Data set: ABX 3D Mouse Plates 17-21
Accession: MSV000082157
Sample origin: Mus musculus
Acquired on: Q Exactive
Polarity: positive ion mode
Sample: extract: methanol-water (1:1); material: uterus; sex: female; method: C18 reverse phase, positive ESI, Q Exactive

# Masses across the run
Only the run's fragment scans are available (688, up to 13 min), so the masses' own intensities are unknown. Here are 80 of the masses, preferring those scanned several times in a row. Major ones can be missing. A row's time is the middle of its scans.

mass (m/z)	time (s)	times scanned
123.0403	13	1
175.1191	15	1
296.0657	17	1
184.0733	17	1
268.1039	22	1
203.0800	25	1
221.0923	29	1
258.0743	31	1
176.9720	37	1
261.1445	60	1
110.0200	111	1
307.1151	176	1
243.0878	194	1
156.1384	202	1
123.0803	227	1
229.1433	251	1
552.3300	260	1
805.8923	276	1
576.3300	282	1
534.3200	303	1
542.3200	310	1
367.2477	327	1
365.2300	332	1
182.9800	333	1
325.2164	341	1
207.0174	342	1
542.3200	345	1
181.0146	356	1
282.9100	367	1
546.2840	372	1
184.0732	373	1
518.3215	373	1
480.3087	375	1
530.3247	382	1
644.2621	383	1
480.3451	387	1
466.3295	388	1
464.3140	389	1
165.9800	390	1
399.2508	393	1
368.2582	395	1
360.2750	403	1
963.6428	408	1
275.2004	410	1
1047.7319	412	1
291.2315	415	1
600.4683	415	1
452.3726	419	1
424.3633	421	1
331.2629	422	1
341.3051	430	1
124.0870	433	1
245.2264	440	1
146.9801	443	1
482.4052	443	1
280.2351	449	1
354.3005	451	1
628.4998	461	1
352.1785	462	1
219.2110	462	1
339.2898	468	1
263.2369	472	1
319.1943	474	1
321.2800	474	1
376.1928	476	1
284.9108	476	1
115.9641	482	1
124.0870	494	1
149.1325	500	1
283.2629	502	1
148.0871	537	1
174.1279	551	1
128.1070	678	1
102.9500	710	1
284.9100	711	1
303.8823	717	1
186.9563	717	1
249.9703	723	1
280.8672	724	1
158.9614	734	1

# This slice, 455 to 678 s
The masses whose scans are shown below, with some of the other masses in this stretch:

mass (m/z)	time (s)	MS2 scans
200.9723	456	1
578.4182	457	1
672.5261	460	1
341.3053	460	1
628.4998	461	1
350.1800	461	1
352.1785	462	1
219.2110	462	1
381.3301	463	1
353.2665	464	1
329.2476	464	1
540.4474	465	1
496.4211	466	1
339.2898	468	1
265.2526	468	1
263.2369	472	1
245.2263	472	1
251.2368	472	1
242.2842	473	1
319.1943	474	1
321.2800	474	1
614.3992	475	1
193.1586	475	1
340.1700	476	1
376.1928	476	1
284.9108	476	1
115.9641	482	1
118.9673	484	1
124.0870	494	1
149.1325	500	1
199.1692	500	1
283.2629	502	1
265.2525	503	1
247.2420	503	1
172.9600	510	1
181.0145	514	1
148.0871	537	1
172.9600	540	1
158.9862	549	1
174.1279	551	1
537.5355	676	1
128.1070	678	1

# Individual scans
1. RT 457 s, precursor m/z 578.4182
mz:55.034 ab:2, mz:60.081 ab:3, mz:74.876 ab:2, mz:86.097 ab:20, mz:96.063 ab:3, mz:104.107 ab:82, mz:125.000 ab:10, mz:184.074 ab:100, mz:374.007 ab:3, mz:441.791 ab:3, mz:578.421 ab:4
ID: Fragments are those of a lysophosphatidylcholine. Mass fits LPC 22:1, C30H60NO7P, as [M+H]+. Double-bond position and branching are not determined.
Peak formulas, by exact mass:
  86.097 = C5H12N+
  104.107 = C5H14NO+
  125.000 = C2H6O4P+
  184.074 = C5H15NO4P+
  578.421 = C30H61NO7P+ precursor

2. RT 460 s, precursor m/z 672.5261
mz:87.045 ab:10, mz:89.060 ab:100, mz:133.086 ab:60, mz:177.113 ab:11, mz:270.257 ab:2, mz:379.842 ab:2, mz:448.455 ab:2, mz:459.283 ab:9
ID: C34H74NO11+; most likely C34H70O11 as [M+NH4]+. No structure assigned. Estimated probability 0.92. Likely class: Organooxygen compounds.
Peak formulas, by exact mass:
  87.045 = C4H7O2+
  89.060 = C4H9O2+
  133.086 = C6H13O3+
  177.113 = C8H17O4+
Structure candidates for C34H70O11 [M+NH4]+, most likely first:
  0.28 CCCCCCCCCCCCCCOCCOCCOCCOCCOCCOCCOCCOCCOCCOCCO
  0.05 CCCCCCCCCCCCC(C)OCCOCCOCCOCCOCCOCCOCCOCCOCCOCCO (in silico)
  0.67 other

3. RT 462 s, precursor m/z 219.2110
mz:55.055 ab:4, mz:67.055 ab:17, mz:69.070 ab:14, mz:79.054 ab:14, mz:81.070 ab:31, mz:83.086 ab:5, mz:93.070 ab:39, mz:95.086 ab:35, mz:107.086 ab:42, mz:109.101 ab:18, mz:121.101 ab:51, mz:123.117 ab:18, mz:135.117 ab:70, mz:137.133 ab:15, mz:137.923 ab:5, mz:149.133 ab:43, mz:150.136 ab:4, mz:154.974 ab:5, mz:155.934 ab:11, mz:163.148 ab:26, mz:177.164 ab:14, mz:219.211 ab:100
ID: Composition C16H27+; not identified further. Estimated probability 1.00.
Peak formulas, by exact mass:
  55.055 = C4H7+
  67.055 = C5H7+
  69.070 = C5H9+
  79.054 = C6H7+
  81.070 = C6H9+
  83.086 = C6H11+
  93.070 = C7H9+
  95.086 = C7H11+
  107.086 = C8H11+
  109.101 = C8H13+
  121.101 = C9H13+ (C7H14 lost)
  123.117 = C9H15+ (C7H12 lost)
  135.117 = C10H15+ (C6H12 lost)
  137.133 = C10H17+ (C6H10 lost)
  149.133 = C11H17+ (C5H10 lost)
  163.148 = C12H19+ (C4H8 lost)
  177.164 = C13H21+ (C3H6 lost)
  219.211 = C16H27+ precursor

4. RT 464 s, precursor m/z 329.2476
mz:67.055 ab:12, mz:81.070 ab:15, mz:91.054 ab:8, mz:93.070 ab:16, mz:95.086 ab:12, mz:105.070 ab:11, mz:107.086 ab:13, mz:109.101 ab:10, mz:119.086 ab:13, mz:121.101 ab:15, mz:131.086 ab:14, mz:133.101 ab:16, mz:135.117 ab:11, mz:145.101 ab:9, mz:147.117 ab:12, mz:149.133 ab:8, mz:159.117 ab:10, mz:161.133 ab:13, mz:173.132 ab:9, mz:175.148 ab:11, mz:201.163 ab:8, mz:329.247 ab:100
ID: Composition C22H33O2+; not identified further. Estimated probability 1.00. Likely class: Fatty Acyls.
Peak formulas, by exact mass:
  67.055 = C5H7+
  81.070 = C6H9+
  91.054 = C7H7+
  93.070 = C7H9+
  95.086 = C7H11+
  105.070 = C8H9+
  107.086 = C8H11+
  109.101 = C8H13+
  119.086 = C9H11+
  121.101 = C9H13+
  131.086 = C10H11+
  133.101 = C10H13+
  135.117 = C10H15+
  145.101 = C11H13+
  147.117 = C11H15+
  149.133 = C11H17+
  159.117 = C12H15+
  161.133 = C12H17+
  173.132 = C13H17+
  175.148 = C13H19+
  201.163 = C15H21+
  329.247 = C22H33O2+ precursor

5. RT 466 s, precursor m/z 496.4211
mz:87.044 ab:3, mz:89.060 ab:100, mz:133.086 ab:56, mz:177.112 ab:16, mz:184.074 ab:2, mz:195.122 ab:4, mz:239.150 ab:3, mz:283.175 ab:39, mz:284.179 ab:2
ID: C26H58NO7+; most likely C26H54O7 as [M+NH4]+. No structure assigned. Estimated probability 0.92. Likely class: Organooxygen compounds.
Peak formulas, by exact mass:
  283.175 = C12H27O7+

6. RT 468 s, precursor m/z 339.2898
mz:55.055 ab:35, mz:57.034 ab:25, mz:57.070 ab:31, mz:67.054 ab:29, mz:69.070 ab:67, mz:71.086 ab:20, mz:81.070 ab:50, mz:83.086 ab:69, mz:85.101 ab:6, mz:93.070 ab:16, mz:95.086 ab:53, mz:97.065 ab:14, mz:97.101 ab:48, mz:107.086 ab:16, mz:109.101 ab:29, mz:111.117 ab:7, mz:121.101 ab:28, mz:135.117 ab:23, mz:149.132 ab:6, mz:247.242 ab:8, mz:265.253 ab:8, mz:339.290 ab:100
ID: C21H39O3+; most likely C21H40O4 as [M+H-H2O]+. No structure assigned. Estimated probability 0.98. Likely class: Glycerolipids.
Peak formulas, by exact mass:
  55.055 = C4H7+
  57.034 = C3H5O+
  57.070 = C4H9+
  67.054 = C5H7+
  69.070 = C5H9+
  71.086 = C5H11+
  81.070 = C6H9+
  83.086 = C6H11+
  85.101 = C6H13+
  93.070 = C7H9+
  95.086 = C7H11+
  97.065 = C6H9O+
  97.101 = C7H13+
  107.086 = C8H11+
  109.101 = C8H13+
  111.117 = C8H15+
  121.101 = C9H13+
  135.117 = C10H15+
  149.132 = C11H17+
  247.242 = C18H31+ (C3H8O3 lost)
  265.253 = C18H33O+ (C3H6O2 lost)
  339.290 = C21H39O3+ precursor

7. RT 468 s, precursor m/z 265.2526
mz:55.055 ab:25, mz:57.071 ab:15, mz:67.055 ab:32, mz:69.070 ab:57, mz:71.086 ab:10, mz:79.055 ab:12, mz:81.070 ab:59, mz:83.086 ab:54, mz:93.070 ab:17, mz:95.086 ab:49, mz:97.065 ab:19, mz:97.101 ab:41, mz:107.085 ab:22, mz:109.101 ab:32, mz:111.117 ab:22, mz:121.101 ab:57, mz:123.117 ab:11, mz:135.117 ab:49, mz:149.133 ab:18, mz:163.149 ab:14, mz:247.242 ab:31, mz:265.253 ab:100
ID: FA 18:1, C18H34O2, [M+H-H2O]+ (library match). The chain is known only by its carbons and double bonds.
Peak formulas, by exact mass:
  55.055 = C4H7+
  57.071 = C4H9+
  67.055 = C5H7+
  69.070 = C5H9+
  71.086 = C5H11+
  79.055 = C6H7+
  81.070 = C6H9+
  83.086 = C6H11+
  93.070 = C7H9+
  95.086 = C7H11+
  97.065 = C6H9O+
  97.101 = C7H13+
  107.085 = C8H11+
  109.101 = C8H13+
  111.117 = C8H15+
  121.101 = C9H13+
  123.117 = C9H15+
  135.117 = C10H15+
  149.133 = C11H17+
  163.149 = C12H19+
  247.242 = C18H31+ (H2O lost)
  265.253 = C18H33O+ precursor

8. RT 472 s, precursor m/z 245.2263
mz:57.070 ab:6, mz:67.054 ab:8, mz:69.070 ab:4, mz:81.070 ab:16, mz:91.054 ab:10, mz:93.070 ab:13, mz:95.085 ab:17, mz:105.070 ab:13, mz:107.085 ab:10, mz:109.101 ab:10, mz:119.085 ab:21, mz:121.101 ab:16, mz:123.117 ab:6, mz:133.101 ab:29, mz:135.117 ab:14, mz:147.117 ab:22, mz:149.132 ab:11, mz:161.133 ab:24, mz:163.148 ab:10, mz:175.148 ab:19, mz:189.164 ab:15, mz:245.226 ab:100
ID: Composition C18H29+; not identified further. May be an in-source fragment. Estimated probability 1.00.
Peak formulas, by exact mass:
  57.070 = C4H9+
  67.054 = C5H7+
  69.070 = C5H9+
  81.070 = C6H9+
  91.054 = C7H7+
  93.070 = C7H9+
  95.085 = C7H11+
  105.070 = C8H9+
  107.085 = C8H11+
  109.101 = C8H13+
  119.085 = C9H11+
  121.101 = C9H13+
  123.117 = C9H15+
  133.101 = C10H13+
  135.117 = C10H15+
  147.117 = C11H15+ (C7H14 lost)
  149.132 = C11H17+ (C7H12 lost)
  161.133 = C12H17+ (C6H12 lost)
  163.148 = C12H19+ (C6H10 lost)
  175.148 = C13H19+ (C5H10 lost)
  189.164 = C14H21+ (C4H8 lost)
  245.226 = C18H29+ precursor

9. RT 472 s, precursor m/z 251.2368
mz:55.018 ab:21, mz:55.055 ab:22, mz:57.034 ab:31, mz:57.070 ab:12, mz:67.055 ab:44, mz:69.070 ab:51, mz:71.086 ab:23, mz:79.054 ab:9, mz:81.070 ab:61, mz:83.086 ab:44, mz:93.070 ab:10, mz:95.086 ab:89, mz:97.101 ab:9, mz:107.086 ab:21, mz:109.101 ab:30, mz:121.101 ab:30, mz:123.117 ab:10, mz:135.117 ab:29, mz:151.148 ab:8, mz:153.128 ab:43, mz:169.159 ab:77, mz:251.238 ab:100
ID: Composition C17H31O+; not identified further. Estimated probability 1.00. Likely class: Organooxygen compounds.
Peak formulas, by exact mass:
  55.018 = C3H3O+
  55.055 = C4H7+
  57.034 = C3H5O+
  57.070 = C4H9+
  67.055 = C5H7+
  69.070 = C5H9+
  71.086 = C5H11+
  79.054 = C6H7+
  81.070 = C6H9+
  83.086 = C6H11+
  93.070 = C7H9+
  95.086 = C7H11+
  97.101 = C7H13+
  107.086 = C8H11+
  109.101 = C8H13+
  121.101 = C9H13+
  123.117 = C9H15+
  135.117 = C10H15+
  151.148 = C11H19+
  153.128 = C10H17O+ (C7H14 lost)
  169.159 = C11H21O+ (C6H10 lost)
  251.238 = C17H31O+ precursor

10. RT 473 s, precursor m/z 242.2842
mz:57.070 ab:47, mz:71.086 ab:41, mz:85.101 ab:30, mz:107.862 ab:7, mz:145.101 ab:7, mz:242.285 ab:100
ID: Composition C16H36N+; not identified further. Estimated probability 1.00. Likely class: Organonitrogen compounds.
Peak formulas, by exact mass:
  57.070 = C4H9+
  71.086 = C5H11+
  85.101 = C6H13+
  242.285 = C16H36N+ precursor

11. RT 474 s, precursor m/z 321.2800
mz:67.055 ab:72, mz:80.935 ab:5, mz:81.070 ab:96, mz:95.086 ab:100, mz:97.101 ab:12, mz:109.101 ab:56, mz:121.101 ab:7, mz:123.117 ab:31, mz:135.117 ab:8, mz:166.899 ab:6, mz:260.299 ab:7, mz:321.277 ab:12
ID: A weak lead: FA 20:2;O methyl ester, C21H38O3, [M+H-H2O]+. Estimated probability 0.81.
Peak formulas, by exact mass:
  67.055 = C5H7+
  81.070 = C6H9+
  95.086 = C7H11+
  97.101 = C7H13+
  109.101 = C8H13+
  121.101 = C9H13+
  123.117 = C9H15+
  135.117 = C10H15+
  321.277 = C21H37O2+ precursor

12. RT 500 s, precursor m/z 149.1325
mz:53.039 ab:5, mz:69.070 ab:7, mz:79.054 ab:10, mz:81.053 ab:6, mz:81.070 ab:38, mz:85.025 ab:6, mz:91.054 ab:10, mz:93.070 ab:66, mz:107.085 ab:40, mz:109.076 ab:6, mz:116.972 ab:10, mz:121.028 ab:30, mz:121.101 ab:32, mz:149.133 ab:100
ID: Composition C11H17+; not identified further. Estimated probability 1.00.
Peak formulas, by exact mass:
  53.039 = C4H5+ (C7H12 lost)
  69.070 = C5H9+ (C6H8 lost)
  79.054 = C6H7+ (C5H10 lost)
  81.070 = C6H9+ (C5H8 lost)
  91.054 = C7H7+ (C4H10 lost)
  93.070 = C7H9+ (C4H8 lost)
  107.085 = C8H11+ (C3H6 lost)
  121.101 = C9H13+ (C2H4 lost)
  149.133 = C11H17+ precursor

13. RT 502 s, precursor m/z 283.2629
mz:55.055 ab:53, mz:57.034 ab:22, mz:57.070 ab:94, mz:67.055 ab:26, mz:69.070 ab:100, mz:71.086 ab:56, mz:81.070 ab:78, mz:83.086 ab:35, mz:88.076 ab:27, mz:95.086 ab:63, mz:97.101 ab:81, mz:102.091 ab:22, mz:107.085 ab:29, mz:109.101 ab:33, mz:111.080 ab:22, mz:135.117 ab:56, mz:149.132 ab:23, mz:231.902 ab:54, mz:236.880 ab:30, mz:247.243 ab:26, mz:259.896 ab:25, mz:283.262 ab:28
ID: Composition C18H35O2+; not identified further. Estimated probability 1.00.
Peak formulas, by exact mass:
  55.055 = C4H7+
  57.034 = C3H5O+
  57.070 = C4H9+
  67.055 = C5H7+
  69.070 = C5H9+
  71.086 = C5H11+
  81.070 = C6H9+
  83.086 = C6H11+
  95.086 = C7H11+
  97.101 = C7H13+
  107.085 = C8H11+
  109.101 = C8H13+
  111.080 = C7H11O+
  135.117 = C10H15+
  149.132 = C11H17+
  247.243 = C18H31+ (2 H2O lost)
  283.262 = C18H35O2+ precursor

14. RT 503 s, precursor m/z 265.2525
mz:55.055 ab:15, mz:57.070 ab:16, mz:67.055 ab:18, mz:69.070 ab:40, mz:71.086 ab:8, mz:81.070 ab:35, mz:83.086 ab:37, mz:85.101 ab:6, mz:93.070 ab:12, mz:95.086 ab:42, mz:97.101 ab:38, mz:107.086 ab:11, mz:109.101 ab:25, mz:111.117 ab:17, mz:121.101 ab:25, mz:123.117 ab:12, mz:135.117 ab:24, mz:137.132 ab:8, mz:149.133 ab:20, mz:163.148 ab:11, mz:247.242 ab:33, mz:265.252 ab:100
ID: C18H34O2, seen as [M+H-H2O]+: FA 18:1. The chain is known only by its carbons and double bonds.
Peak formulas, by exact mass:
  55.055 = C4H7+
  57.070 = C4H9+
  67.055 = C5H7+
  69.070 = C5H9+
  71.086 = C5H11+
  81.070 = C6H9+
  83.086 = C6H11+
  85.101 = C6H13+
  93.070 = C7H9+
  95.086 = C7H11+
  97.101 = C7H13+
  107.086 = C8H11+
  109.101 = C8H13+
  111.117 = C8H15+
  121.101 = C9H13+
  123.117 = C9H15+
  135.117 = C10H15+
  137.132 = C10H17+
  149.133 = C11H17+
  163.148 = C12H19+
  247.242 = C18H31+ (H2O lost)
  265.252 = C18H33O+ precursor

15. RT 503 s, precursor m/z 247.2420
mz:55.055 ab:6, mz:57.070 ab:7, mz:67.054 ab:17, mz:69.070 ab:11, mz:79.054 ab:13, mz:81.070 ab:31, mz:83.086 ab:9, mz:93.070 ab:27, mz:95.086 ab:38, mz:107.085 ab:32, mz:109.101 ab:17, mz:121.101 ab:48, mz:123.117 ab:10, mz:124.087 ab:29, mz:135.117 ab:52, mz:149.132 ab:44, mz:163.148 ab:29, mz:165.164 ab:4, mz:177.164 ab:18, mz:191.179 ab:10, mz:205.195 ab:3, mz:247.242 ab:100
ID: Comes out with scan 14, and together they fit one molecule, C18H34O2, as [M+H-H2O]+ there and [M+H-2H2O]+ here. That would make the ion C18H31+.
Peak formulas, by exact mass:
  55.055 = C4H7+
  57.070 = C4H9+
  67.054 = C5H7+
  69.070 = C5H9+
  79.054 = C6H7+
  81.070 = C6H9+
  83.086 = C6H11+
  93.070 = C7H9+
  95.086 = C7H11+
  107.085 = C8H11+
  109.101 = C8H13+
  121.101 = C9H13+
  123.117 = C9H15+
  135.117 = C10H15+
  149.132 = C11H17+ (C7H14 lost)
  163.148 = C12H19+ (C6H12 lost)
  165.164 = C12H21+ (C6H10 lost)
  177.164 = C13H21+ (C5H10 lost)
  191.179 = C14H23+ (C4H8 lost)
  205.195 = C15H25+ (C3H6 lost)
  247.242 = C18H31+ precursor

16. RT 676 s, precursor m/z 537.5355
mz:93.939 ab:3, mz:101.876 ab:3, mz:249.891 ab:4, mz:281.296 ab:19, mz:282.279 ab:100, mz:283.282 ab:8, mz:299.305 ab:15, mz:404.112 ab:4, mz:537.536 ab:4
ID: C34H69N2O2+; most likely C34H68N2O2 as [M+H]+. No structure assigned. Estimated probability 0.99. Likely class: Fatty Acyls.
Peak formulas, by exact mass:
  281.296 = C18H37N2+
  282.279 = C18H36NO+
  299.305 = C18H39N2O+
  537.536 = C34H69N2O2+ precursor
Structure candidates for C34H68N2O2 [M+H]+, most likely first:
  0.58 N-[2-(hexadecanoylamino)ethyl]hexadecanamide, CCCCCCCCCCCCCCCC(=O)NCCNC(=O)CCCCCCCCCCCCCCC
  0.42 other

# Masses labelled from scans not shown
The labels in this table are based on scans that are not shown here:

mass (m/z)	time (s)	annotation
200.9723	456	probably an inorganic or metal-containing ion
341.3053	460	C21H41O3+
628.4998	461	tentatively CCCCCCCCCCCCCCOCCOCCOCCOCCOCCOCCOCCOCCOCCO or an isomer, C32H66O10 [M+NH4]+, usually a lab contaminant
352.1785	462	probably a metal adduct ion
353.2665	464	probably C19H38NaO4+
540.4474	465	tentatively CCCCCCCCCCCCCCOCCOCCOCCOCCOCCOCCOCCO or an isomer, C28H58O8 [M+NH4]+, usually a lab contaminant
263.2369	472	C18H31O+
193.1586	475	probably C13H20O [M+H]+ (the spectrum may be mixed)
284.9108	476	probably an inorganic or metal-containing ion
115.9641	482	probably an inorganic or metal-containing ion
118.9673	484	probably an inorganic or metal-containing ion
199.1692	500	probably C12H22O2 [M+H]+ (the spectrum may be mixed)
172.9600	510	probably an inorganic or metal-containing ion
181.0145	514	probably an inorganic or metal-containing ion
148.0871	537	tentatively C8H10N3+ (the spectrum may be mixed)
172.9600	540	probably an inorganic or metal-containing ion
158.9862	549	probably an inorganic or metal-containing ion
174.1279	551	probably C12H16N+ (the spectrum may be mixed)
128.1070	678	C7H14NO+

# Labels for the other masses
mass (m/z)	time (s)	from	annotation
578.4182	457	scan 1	LPC 22:1, C30H60NO7P [M+H]+
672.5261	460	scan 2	probably C34H70O11 [M+NH4]+, in a PEG-type series, so probably a contaminant
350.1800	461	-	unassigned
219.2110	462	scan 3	C16H27+
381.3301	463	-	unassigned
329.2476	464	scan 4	C22H33O2+
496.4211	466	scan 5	probably C26H54O7 [M+NH4]+, in a PEG-type series, so probably a contaminant
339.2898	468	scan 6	probably C21H40O4 [M+H-H2O]+
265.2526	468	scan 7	putatively FA 18:1, C18H34O2 [M+H-H2O]+
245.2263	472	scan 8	C18H29+
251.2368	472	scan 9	C17H31O+
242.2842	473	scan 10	C16H36N+
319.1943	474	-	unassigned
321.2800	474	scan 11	tentatively FA 20:2;O methyl ester, C21H38O3 [M+H-H2O]+
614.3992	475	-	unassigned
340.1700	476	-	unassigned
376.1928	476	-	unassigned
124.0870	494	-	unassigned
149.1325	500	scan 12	C11H17+
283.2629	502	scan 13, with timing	probably [M+H]+ of the molecule that gives 265.2525 (putatively FA 18:1)
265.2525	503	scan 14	putatively FA 18:1, C18H34O2 [M+H-H2O]+
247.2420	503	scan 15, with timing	probably [M+H-2H2O]+ of the molecule that gives 265.2525 (putatively FA 18:1)
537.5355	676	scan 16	probably C34H68N2O2 [M+H]+

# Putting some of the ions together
- At 503 s, 3 masses probably come from one molecule, putatively FA 18:1 (C18H34O2): 265.2525 [M+H-H2O]+, 283.2629 [M+H]+ and 247.2420 [M+H-2H2O]+.